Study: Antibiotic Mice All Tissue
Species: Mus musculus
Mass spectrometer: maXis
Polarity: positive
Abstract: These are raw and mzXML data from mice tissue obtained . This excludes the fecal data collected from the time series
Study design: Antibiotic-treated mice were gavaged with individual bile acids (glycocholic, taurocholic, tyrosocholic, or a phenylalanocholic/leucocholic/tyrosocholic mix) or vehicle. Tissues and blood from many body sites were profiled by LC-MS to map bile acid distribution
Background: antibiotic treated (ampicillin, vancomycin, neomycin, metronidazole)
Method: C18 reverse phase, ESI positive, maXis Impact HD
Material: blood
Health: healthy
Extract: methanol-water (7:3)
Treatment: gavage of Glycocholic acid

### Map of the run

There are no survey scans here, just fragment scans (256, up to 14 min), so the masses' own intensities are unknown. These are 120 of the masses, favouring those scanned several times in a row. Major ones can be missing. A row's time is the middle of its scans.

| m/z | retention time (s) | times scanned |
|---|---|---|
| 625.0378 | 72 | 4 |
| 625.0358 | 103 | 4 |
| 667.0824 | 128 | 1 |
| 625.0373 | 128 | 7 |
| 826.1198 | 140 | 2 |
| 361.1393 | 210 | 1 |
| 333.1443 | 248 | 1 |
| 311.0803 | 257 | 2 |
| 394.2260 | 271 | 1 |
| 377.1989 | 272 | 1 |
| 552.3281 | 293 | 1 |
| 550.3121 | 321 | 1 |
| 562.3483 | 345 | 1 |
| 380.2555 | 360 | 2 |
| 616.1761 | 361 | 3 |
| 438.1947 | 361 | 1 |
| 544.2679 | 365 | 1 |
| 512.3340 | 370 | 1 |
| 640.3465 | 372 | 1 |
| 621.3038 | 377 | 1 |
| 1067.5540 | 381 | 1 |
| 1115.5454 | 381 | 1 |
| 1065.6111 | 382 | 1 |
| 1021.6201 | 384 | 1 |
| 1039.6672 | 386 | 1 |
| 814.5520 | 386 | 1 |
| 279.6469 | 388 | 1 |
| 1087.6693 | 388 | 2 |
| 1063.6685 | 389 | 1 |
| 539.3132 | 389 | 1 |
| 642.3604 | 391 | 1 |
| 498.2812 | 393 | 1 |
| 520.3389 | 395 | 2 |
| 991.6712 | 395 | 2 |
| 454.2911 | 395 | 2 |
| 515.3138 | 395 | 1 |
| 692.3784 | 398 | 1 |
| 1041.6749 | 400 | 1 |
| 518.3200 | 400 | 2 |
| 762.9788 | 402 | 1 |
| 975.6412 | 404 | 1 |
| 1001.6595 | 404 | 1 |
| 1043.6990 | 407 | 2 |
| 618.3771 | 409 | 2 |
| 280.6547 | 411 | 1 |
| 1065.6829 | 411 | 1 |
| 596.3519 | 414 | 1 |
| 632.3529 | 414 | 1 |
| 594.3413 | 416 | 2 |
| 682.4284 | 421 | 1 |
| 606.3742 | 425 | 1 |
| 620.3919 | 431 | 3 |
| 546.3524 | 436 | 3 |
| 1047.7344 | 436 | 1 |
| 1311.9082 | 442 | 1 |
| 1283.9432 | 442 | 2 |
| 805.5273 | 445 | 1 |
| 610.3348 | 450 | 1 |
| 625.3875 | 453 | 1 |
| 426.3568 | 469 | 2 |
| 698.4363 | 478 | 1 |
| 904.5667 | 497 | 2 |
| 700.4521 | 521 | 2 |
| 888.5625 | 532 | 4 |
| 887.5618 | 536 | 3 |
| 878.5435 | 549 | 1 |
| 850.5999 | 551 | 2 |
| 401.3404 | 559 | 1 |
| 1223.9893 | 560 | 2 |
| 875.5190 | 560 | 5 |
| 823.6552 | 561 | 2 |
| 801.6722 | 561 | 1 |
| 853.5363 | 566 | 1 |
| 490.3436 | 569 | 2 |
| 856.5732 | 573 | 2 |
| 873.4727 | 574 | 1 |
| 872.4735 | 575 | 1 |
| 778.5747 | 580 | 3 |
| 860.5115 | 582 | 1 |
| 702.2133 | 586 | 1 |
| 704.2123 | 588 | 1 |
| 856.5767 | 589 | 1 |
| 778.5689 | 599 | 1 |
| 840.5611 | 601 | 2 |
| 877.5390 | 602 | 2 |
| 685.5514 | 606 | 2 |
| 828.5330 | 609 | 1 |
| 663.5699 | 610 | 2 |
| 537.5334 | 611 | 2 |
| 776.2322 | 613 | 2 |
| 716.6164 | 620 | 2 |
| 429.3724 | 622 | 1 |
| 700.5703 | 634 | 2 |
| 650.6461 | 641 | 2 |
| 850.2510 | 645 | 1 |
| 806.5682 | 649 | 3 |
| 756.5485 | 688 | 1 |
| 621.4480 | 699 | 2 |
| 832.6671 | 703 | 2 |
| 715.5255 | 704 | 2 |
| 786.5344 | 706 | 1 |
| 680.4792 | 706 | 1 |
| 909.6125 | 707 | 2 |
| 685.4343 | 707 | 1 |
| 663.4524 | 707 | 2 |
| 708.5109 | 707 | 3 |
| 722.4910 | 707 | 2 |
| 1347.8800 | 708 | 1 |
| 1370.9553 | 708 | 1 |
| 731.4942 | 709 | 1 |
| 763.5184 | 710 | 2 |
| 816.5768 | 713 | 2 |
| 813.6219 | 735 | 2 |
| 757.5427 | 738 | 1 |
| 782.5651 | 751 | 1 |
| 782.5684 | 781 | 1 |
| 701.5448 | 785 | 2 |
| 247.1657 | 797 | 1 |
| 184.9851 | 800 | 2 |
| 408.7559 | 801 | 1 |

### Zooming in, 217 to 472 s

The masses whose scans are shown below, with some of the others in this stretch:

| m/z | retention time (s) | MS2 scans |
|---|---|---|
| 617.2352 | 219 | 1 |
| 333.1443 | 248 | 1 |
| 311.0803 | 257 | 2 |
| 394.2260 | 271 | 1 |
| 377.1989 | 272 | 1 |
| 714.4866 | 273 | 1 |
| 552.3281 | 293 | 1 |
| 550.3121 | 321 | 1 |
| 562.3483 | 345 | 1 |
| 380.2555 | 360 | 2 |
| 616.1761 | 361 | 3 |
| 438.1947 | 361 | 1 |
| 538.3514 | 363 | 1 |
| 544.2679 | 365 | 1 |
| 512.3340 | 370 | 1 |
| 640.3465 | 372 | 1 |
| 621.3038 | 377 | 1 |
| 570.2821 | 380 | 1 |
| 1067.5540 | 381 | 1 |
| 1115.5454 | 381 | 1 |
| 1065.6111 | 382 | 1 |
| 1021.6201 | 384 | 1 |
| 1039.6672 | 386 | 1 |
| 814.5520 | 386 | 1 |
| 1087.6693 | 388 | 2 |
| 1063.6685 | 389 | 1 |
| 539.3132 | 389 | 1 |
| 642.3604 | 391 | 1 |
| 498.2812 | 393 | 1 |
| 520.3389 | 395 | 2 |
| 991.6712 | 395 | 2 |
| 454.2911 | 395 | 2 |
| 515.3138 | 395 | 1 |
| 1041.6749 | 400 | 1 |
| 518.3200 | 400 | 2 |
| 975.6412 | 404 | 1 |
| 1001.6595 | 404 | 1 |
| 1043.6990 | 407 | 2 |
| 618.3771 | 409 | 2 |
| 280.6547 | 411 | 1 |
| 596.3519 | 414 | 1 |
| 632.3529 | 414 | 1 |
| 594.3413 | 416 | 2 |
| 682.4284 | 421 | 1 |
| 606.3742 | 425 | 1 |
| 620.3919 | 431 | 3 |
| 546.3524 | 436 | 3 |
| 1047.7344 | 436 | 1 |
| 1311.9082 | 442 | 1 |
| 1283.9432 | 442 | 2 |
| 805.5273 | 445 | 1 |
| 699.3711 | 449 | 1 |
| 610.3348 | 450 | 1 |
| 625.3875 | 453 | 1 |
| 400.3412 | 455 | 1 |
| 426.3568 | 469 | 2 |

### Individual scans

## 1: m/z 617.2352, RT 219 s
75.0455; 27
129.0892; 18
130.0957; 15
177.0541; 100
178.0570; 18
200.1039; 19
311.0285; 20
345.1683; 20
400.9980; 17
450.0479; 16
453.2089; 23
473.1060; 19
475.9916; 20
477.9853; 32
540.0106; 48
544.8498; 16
Ion formula probably C30H37N2O12+. A better scan would help confirm this.

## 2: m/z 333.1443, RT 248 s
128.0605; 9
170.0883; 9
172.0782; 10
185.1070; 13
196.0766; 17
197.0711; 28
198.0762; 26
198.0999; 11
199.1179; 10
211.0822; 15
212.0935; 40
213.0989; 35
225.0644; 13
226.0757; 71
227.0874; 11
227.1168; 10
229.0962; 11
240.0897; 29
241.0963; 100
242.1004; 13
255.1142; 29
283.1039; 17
Ion formula probably C17H21N2O5+. Confidence 0.56.
Ranked candidates for C17H20N2O5 [M+H]+: COCc1c[nH]c2cc(OC)c3c(c12)C(=O)C(C)(C(=O)OC)N3C (23%) | COC(=O)C=C(Nc1cccc2c1NC(=O)CC2(C)C)C(=O)OC (8%) | COC(=O)C=C(Nc1cccc2c1CC(C)(C)C(=O)N2)C(=O)OC (5%) | COC(=O)C=C(Nc1ccc2c(c1)NC(=O)CC2(C)C)C(=O)OC (3%) | not listed (61%)
Assigned peaks: m/z 255.1142 C15H15N2O2+ | m/z 241.0963 C14H13N2O2+ | m/z 240.0897 C14H12N2O2+• | m/z 229.0962 C13H13N2O2+ | m/z 227.1168 C14H15N2O+ | m/z 225.0644 C10H11NO5+• | m/z 213.0989 C10H15NO4+• | m/z 212.0935 C13H12N2O+• | m/z 211.0822 C10H13NO4+• | m/z 198.0999 C9H14N2O3+• | m/z 198.0762 C9H12NO4+ | m/z 197.0711 C12H9N2O+ | m/z 196.0766 C13H10NO+ | m/z 185.1070 C12H13N2+

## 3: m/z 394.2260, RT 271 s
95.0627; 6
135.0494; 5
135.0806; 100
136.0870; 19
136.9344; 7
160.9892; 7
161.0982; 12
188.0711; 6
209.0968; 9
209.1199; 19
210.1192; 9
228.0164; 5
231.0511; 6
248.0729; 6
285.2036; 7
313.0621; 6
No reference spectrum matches. Candidate ion formulas, none certain: C18H36NO6S+, score 0.19.

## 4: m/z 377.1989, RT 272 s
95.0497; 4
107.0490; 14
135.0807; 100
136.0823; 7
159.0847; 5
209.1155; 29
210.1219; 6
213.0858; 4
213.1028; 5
[M+H]+ of C21H28O6, probably Bisphenol A bis(2,3-dihydroxypropyl) ether, CC(C)(c1ccc(OCC(O)CO)cc1)c1ccc(OCC(O)CO)cc1. Confidence 0.85. Likely class: Benzene and substituted derivatives.
Ranked candidates for C21H28O6 [M+H]+: Bisphenol A bis(2,3-dihydroxypropyl) ether, CC(C)(c1ccc(OCC(O)CO)cc1)c1ccc(OCC(O)CO)cc1 (85%) | not listed (15%)
Assigned peaks: m/z 209.1155 C12H17O3+ from *C(C)(C)c1ccc(OCC(O)CO)cc1 | m/z 135.0807 C9H11O+ | m/z 107.0490 C7H7O+

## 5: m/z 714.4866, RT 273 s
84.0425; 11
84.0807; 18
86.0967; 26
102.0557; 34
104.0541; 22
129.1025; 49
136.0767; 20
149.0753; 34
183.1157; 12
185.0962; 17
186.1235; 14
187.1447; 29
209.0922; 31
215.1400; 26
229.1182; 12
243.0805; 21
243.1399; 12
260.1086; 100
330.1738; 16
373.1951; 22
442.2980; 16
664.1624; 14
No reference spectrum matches. Formula: undetermined. Fragments with one fitting formula: 102.0557 C4H8NO2+, 86.0967 C5H12N+, 84.0807 C5H10N+.

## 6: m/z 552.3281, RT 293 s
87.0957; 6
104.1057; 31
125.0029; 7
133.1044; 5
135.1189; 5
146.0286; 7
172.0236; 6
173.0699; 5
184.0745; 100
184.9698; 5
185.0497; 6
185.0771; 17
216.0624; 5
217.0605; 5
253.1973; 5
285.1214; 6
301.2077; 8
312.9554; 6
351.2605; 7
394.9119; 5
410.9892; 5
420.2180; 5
A weak lead: LPC 18:2;O2, C26H50NO9P, [M+H]+. Confidence 0.69.
Assigned peaks: m/z 217.0605 C9H14O4P+ | m/z 216.0624 C5H15NO6P+ | m/z 172.0236 C6H6NO5+ | m/z 104.1057 C5H14NO+

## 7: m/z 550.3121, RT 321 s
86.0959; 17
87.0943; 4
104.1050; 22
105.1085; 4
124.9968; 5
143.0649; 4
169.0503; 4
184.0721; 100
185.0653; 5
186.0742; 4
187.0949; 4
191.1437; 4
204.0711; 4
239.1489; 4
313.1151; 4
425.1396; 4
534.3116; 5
C26H49NO9P+; most likely C26H48NO9P as [M+H]+. No structure assigned. Confidence 0.85. Likely class: Glycerophospholipids.
Assigned peaks: m/z 239.1489 C10H23O6+ | m/z 191.1437 C13H19O+ | m/z 187.0949 C9H15O4+ | m/z 86.0959 C5H12N+

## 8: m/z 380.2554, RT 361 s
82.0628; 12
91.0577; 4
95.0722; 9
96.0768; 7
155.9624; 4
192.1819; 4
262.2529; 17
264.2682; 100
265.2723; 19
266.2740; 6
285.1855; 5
Composition C18H39NO5P+; not identified further. A better scan would help confirm this.

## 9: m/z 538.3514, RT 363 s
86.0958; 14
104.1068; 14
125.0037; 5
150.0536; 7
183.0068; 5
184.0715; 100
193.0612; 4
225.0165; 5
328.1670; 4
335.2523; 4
Likely the lipid LPC 18:1;O (C26H52NO8P, [M+H]+). Confidence 0.88.
Assigned peaks: m/z 193.0612 C7H14O4P+ | m/z 150.0536 C8H8NO2+ | m/z 104.1068 C5H14NO+ | m/z 86.0958 C5H12N+

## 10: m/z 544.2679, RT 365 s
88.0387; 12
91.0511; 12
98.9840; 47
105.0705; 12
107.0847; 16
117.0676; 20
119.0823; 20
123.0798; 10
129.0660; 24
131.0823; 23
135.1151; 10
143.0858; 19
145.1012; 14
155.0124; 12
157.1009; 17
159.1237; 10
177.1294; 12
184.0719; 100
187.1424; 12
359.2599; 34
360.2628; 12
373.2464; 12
A weak lead: LPS 20:5, C26H42NO9P, [M+H]+. Confidence 0.67.
Assigned peaks: m/z 359.2599 C23H35O3+ | m/z 157.1009 C12H13+ | m/z 145.1012 C11H13+ | m/z 143.0858 C11H11+ | m/z 123.0798 C8H11O+ | m/z 107.0847 C8H11+ | m/z 105.0705 C8H9+ | m/z 98.9840 H4O4P+ | m/z 88.0387 C3H6NO2+

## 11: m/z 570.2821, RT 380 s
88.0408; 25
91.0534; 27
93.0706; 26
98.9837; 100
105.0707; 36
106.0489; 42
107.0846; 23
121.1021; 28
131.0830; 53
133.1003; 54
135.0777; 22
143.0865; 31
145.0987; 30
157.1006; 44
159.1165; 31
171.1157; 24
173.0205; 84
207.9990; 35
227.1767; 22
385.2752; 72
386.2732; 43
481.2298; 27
[M+H]+ of C28H44NO9P. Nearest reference: LPS 22:6; the fit is partial. Compound class: lysophosphatidylserine.
Assigned peaks: m/z 385.2752 C25H37O3+ | m/z 173.0205 C3H10O6P+ | m/z 171.1157 C13H15+ | m/z 159.1165 C12H15+ | m/z 157.1006 C12H13+ | m/z 133.1003 C10H13+ | m/z 121.1021 C9H13+ | m/z 107.0846 C8H11+ | m/z 106.0489 C3H8NO3+ | m/z 105.0707 C8H9+ | m/z 98.9837 H4O4P+ | m/z 93.0706 C7H9+ | m/z 91.0534 C7H7+

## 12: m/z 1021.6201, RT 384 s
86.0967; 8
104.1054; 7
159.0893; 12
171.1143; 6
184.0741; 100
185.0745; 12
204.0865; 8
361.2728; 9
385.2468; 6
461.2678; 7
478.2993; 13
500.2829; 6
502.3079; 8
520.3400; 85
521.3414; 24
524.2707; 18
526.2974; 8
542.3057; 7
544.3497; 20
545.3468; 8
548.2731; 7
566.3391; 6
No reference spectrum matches. Formula: undetermined. Fragments with one fitting formula: 86.0967 C5H12N+.

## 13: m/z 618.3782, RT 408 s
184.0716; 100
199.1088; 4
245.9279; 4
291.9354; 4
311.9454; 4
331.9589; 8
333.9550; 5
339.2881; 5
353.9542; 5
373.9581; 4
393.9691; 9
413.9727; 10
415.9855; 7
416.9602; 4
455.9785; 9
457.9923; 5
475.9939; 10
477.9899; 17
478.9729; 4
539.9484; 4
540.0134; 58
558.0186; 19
Ion formula probably C31H57NO9P+. Much of the strong signal is not assigned to this ion.

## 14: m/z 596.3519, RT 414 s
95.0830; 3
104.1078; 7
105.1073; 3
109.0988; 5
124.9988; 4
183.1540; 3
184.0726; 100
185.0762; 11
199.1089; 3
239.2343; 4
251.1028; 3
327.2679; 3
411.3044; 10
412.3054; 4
Likely the lipid PC 20:1;O2 (C28H54NO10P, [M+H]+). Confidence 0.70.
Assigned peaks: m/z 124.9988 C2H6O4P+ | m/z 104.1078 C5H14NO+

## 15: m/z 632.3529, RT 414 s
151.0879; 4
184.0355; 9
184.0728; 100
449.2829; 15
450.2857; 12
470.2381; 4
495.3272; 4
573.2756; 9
Ion formula probably C31H55NO10P+.
Assigned peaks: m/z 495.3272 C28H47O7+ | m/z 450.2857 C25H40NO6+ | m/z 184.0355 C4H11NO5P+

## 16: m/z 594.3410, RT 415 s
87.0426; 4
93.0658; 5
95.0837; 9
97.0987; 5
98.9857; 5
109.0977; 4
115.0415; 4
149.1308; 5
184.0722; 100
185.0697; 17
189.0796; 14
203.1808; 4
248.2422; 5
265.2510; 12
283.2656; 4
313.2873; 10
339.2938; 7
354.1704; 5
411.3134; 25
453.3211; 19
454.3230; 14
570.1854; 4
Ion formula probably C28H53NO10P+. Confidence 0.59.
Assigned peaks: m/z 454.3230 C26H47O4P+• | m/z 453.3211 C26H45O6+ | m/z 411.3134 C27H41NO2+• | m/z 313.2873 C23H37+ | m/z 265.2510 C18H33O+

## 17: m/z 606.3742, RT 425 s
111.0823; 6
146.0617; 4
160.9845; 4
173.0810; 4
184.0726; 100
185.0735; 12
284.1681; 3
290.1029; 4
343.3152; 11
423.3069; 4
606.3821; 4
C30H57NO9P+; most likely C30H58NO10P as [M+H-H2O]+. No structure assigned. Confidence 0.72.
Assigned peaks: m/z 606.3821 precursor | m/z 423.3069 C25H43O5+

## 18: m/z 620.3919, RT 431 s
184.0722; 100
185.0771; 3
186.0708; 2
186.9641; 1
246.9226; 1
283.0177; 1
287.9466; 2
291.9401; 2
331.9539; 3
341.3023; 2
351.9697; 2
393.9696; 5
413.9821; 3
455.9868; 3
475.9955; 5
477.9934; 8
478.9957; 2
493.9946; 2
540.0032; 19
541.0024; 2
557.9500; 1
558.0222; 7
Ion formula probably C31H59NO9P+.

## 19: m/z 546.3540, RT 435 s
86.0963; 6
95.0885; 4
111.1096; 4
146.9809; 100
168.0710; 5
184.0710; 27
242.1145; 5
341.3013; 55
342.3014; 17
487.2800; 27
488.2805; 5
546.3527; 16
Likely the lipid LPC 18:0 (C26H54NO7P, [M+Na]+). Confidence 0.77.
Assigned peaks: m/z 546.3527 precursor | m/z 487.2800 C23H45NaO7P+ | m/z 342.3014 C20H40NO3+ | m/z 146.9809 C2H5NaO4P+ | m/z 86.0963 C5H12N+

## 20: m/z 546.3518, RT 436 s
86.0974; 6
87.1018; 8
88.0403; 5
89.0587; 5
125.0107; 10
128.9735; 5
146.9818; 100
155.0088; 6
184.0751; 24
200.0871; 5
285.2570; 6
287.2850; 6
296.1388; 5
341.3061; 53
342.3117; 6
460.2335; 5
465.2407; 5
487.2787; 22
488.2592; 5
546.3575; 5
C26H54NNaO7P+; most likely C26H54NO7P as [M+Na]+. No structure assigned. Confidence 0.95. Likely class: Glycerophospholipids.
Assigned peaks: m/z 546.3575 precursor | m/z 487.2787 C23H45NaO7P+ | m/z 341.3061 C21H41O3+ | m/z 285.2570 C21H33+ | m/z 146.9818 C2H5NaO4P+ | m/z 128.9735 C4H2O3P+ | m/z 88.0403 C3H6NO2+ | m/z 86.0974 C5H12N+

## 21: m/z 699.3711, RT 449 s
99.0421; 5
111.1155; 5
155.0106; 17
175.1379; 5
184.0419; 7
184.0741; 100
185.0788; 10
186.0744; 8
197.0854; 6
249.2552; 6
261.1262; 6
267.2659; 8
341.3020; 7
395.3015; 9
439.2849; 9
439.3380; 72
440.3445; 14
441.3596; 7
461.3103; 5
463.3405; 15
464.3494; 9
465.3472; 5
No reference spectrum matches. Candidate ion formulas, none certain: C43H50F3N2O3+, score 0.83. The first would be C43H49F3N2O3 as [M+H]+. Assuming C43H50F3N2O3+: assigned ions: 267.2659 C18H35O+, 249.2552 C18H33+, 186.0744 C6H11F3NO2+, 155.0106 C8H2F3+, 111.1155 C8H15+, 99.0421 C3H6F3+.

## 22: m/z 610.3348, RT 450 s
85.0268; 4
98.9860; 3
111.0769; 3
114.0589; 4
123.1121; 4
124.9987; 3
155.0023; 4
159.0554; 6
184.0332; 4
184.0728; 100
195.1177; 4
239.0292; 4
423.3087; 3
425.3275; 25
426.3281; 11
A weak lead: PS 22:1;O, C28H52NO11P, [M+H]+. Confidence 0.78.
Assigned peaks: m/z 425.3275 C25H45O5+

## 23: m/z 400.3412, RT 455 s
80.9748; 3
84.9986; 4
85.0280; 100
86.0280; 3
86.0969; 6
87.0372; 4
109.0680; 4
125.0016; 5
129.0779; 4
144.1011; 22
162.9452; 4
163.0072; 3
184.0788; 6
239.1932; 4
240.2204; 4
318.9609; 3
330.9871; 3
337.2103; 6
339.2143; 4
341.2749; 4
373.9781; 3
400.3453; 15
Composition C23H46NO4+; not identified further. Confidence 0.99. Likely class: Fatty Acyls.
Assigned peaks: m/z 400.3453 precursor | m/z 144.1011 C7H14NO2+ | m/z 86.0969 C5H12N+ | m/z 85.0280 C4H5O2+

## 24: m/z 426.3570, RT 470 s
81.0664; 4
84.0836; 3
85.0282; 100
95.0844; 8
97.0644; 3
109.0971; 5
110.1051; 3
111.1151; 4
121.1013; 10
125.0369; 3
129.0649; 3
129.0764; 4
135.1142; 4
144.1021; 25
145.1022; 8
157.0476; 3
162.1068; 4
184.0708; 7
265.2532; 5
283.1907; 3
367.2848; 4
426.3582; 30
Fragments are those of a acylcarnitine. Mass fits CAR 18:1, C25H47NO4, as [M+H]+.
Assigned peaks: m/z 426.3582 precursor | m/z 367.2848 C22H39O4+ | m/z 265.2532 C18H33O+ | m/z 144.1021 C7H14NO2+ | m/z 121.1013 C9H13+ | m/z 95.0844 C7H11+ | m/z 85.0282 C4H5O2+

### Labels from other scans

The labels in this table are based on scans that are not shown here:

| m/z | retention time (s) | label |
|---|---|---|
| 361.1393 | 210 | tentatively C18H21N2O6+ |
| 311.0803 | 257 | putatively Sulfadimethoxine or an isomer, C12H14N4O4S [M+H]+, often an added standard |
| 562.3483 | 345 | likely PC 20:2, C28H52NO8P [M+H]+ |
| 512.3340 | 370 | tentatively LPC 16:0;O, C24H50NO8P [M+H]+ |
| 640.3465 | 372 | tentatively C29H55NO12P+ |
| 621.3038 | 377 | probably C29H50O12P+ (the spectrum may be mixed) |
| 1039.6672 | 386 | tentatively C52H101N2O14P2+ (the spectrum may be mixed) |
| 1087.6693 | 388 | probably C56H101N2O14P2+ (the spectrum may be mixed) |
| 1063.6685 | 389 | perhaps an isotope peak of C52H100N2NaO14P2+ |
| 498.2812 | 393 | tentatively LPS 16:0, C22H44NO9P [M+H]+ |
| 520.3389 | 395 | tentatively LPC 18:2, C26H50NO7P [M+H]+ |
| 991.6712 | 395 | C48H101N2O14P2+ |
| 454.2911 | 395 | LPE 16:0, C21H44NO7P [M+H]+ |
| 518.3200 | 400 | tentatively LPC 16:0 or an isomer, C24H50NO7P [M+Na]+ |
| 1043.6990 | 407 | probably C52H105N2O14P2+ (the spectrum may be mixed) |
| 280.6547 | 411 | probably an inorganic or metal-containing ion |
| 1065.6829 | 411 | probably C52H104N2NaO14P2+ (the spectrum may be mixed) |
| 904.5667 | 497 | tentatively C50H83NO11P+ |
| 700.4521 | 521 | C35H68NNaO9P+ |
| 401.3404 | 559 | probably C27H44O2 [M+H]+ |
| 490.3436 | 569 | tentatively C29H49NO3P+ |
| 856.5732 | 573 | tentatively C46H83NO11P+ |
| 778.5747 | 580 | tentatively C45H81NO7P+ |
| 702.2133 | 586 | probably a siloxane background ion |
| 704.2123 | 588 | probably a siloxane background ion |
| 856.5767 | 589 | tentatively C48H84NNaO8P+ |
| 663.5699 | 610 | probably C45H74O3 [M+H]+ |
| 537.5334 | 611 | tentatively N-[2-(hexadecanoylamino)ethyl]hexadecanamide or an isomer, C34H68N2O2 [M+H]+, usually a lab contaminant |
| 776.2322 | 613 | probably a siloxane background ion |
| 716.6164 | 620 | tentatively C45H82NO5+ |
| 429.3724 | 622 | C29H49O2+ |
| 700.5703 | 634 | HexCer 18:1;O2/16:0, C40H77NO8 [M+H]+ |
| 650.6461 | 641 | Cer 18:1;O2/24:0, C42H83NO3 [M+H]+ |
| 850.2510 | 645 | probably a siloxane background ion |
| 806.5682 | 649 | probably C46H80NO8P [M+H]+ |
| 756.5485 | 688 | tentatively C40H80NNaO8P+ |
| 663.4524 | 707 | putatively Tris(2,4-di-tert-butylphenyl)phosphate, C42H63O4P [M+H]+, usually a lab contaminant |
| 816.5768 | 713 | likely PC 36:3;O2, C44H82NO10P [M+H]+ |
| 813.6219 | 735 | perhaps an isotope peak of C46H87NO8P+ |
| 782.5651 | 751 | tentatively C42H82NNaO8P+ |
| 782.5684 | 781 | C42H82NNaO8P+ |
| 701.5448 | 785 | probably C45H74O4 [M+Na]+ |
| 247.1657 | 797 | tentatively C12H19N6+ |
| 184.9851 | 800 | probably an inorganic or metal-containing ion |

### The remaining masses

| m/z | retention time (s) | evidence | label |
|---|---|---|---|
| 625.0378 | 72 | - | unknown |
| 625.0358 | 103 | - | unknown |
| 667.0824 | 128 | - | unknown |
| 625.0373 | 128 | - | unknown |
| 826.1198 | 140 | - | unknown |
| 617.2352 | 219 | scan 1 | tentatively C30H37N2O12+ |
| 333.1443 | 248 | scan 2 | tentatively C17H21N2O5+ |
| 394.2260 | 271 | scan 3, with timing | probably [M+NH4]+ of the molecule that gives 377.1989 (likely Bisphenol A bis(2,3-dihydroxypropyl) ether), usually a lab contaminant |
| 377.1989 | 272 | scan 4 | likely Bisphenol A bis(2,3-dihydroxypropyl) ether, C21H28O6 [M+H]+, usually a lab contaminant |
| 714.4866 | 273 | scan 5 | unknown |
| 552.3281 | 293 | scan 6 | tentatively LPC 18:2;O2, C26H50NO9P [M+H]+ |
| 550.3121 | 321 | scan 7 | probably C26H48NO9P [M+H]+ |
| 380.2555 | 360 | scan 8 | probably C18H39NO5P+ |
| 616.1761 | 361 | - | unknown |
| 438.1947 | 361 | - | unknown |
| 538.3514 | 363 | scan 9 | likely LPC 18:1;O, C26H52NO8P [M+H]+ |
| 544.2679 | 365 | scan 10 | tentatively LPS 20:5, C26H42NO9P [M+H]+ |
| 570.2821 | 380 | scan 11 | tentatively LPS 22:6 or an isomer, C28H44NO9P [M+H]+ |
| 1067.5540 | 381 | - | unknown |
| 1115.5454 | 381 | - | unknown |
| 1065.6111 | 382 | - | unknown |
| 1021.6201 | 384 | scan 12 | unknown |
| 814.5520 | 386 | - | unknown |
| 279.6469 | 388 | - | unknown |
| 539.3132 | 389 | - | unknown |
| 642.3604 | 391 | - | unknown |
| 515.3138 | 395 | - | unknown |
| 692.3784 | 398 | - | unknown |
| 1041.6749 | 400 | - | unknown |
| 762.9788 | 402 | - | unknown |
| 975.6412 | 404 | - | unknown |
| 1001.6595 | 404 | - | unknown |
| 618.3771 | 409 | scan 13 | tentatively C31H57NO9P+ (the spectrum may be mixed) |
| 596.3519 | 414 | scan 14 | likely PC 20:1;O2, C28H54NO10P [M+H]+ |
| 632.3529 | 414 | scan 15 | tentatively C31H55NO10P+ |
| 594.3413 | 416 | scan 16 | tentatively C28H53NO10P+ |
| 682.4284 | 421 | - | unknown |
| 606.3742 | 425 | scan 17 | probably C30H58NO10P [M+H-H2O]+ |
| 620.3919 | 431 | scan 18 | tentatively C31H59NO9P+ |
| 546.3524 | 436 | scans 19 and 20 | likely LPC 18:0, C26H54NO7P [M+Na]+ |
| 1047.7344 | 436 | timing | probably [2M+H]+ of the molecule that gives 546.3524 (likely LPC 18:0) |
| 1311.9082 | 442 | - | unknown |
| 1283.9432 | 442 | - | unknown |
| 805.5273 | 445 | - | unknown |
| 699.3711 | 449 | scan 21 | unknown |
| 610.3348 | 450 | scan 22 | tentatively PS 22:1;O, C28H52NO11P [M+H]+ |
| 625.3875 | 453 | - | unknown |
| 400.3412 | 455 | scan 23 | C23H46NO4+ |
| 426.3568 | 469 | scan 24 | CAR 18:1, C25H47NO4 [M+H]+ |
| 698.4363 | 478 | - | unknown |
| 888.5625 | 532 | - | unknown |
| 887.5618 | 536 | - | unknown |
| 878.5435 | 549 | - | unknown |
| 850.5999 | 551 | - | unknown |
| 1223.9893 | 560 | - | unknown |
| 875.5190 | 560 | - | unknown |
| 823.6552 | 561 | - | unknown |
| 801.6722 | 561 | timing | probably [2M+H]+ of the molecule that gives 401.3404 (C27H44O2) |
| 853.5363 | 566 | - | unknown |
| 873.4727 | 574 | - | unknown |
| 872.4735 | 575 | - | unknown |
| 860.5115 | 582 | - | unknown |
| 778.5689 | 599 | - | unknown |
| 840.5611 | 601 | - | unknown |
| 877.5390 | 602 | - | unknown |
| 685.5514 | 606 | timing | probably [M+Na]+ of the molecule that gives 663.5699 (C45H74O3) |
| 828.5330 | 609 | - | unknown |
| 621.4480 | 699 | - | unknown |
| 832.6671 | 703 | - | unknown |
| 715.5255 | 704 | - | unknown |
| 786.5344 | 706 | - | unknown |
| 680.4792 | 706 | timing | probably [M+NH4]+ of the molecule that gives 663.4524 (putatively Tris(2,4-di-tert-butylphenyl)phosphate), usually a lab contaminant |
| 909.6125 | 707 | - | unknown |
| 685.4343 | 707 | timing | probably [M+Na]+ of the molecule that gives 663.4524 (putatively Tris(2,4-di-tert-butylphenyl)phosphate), usually a lab contaminant |
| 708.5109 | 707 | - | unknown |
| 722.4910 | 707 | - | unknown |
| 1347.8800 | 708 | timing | probably [2M+Na]+ of the molecule that gives 663.4524 (putatively Tris(2,4-di-tert-butylphenyl)phosphate), usually a lab contaminant |
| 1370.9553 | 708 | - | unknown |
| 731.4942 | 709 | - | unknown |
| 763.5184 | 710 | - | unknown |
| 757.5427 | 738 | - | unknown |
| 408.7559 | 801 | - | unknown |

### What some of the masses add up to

- At 272 s, 2 masses probably come from one molecule, likely Bisphenol A bis(2,3-dihydroxypropyl) ether (C21H28O6), usually a lab contaminant: 377.1989 [M+H]+ and 394.2260 [M+NH4]+.
- At 436 s, 2 masses probably come from one molecule, likely LPC 18:0 (C26H54NO7P): 546.3524 [M+Na]+ and 1047.7344 [2M+H]+.
- At 559 s, 2 masses probably come from one molecule, C27H44O2: 401.3404 [M+H]+ and 801.6722 [2M+H]+.
- At 610 s, 2 masses probably come from one molecule, C45H74O3: 663.5699 [M+H]+ and 685.5514 [M+Na]+.
- At 707 s, 4 masses probably come from one molecule, putatively Tris(2,4-di-tert-butylphenyl)phosphate (C42H63O4P), usually a lab contaminant: 663.4524 [M+H]+, 685.4343 [M+Na]+, 680.4792 [M+NH4]+ and 1347.8800 [2M+Na]+.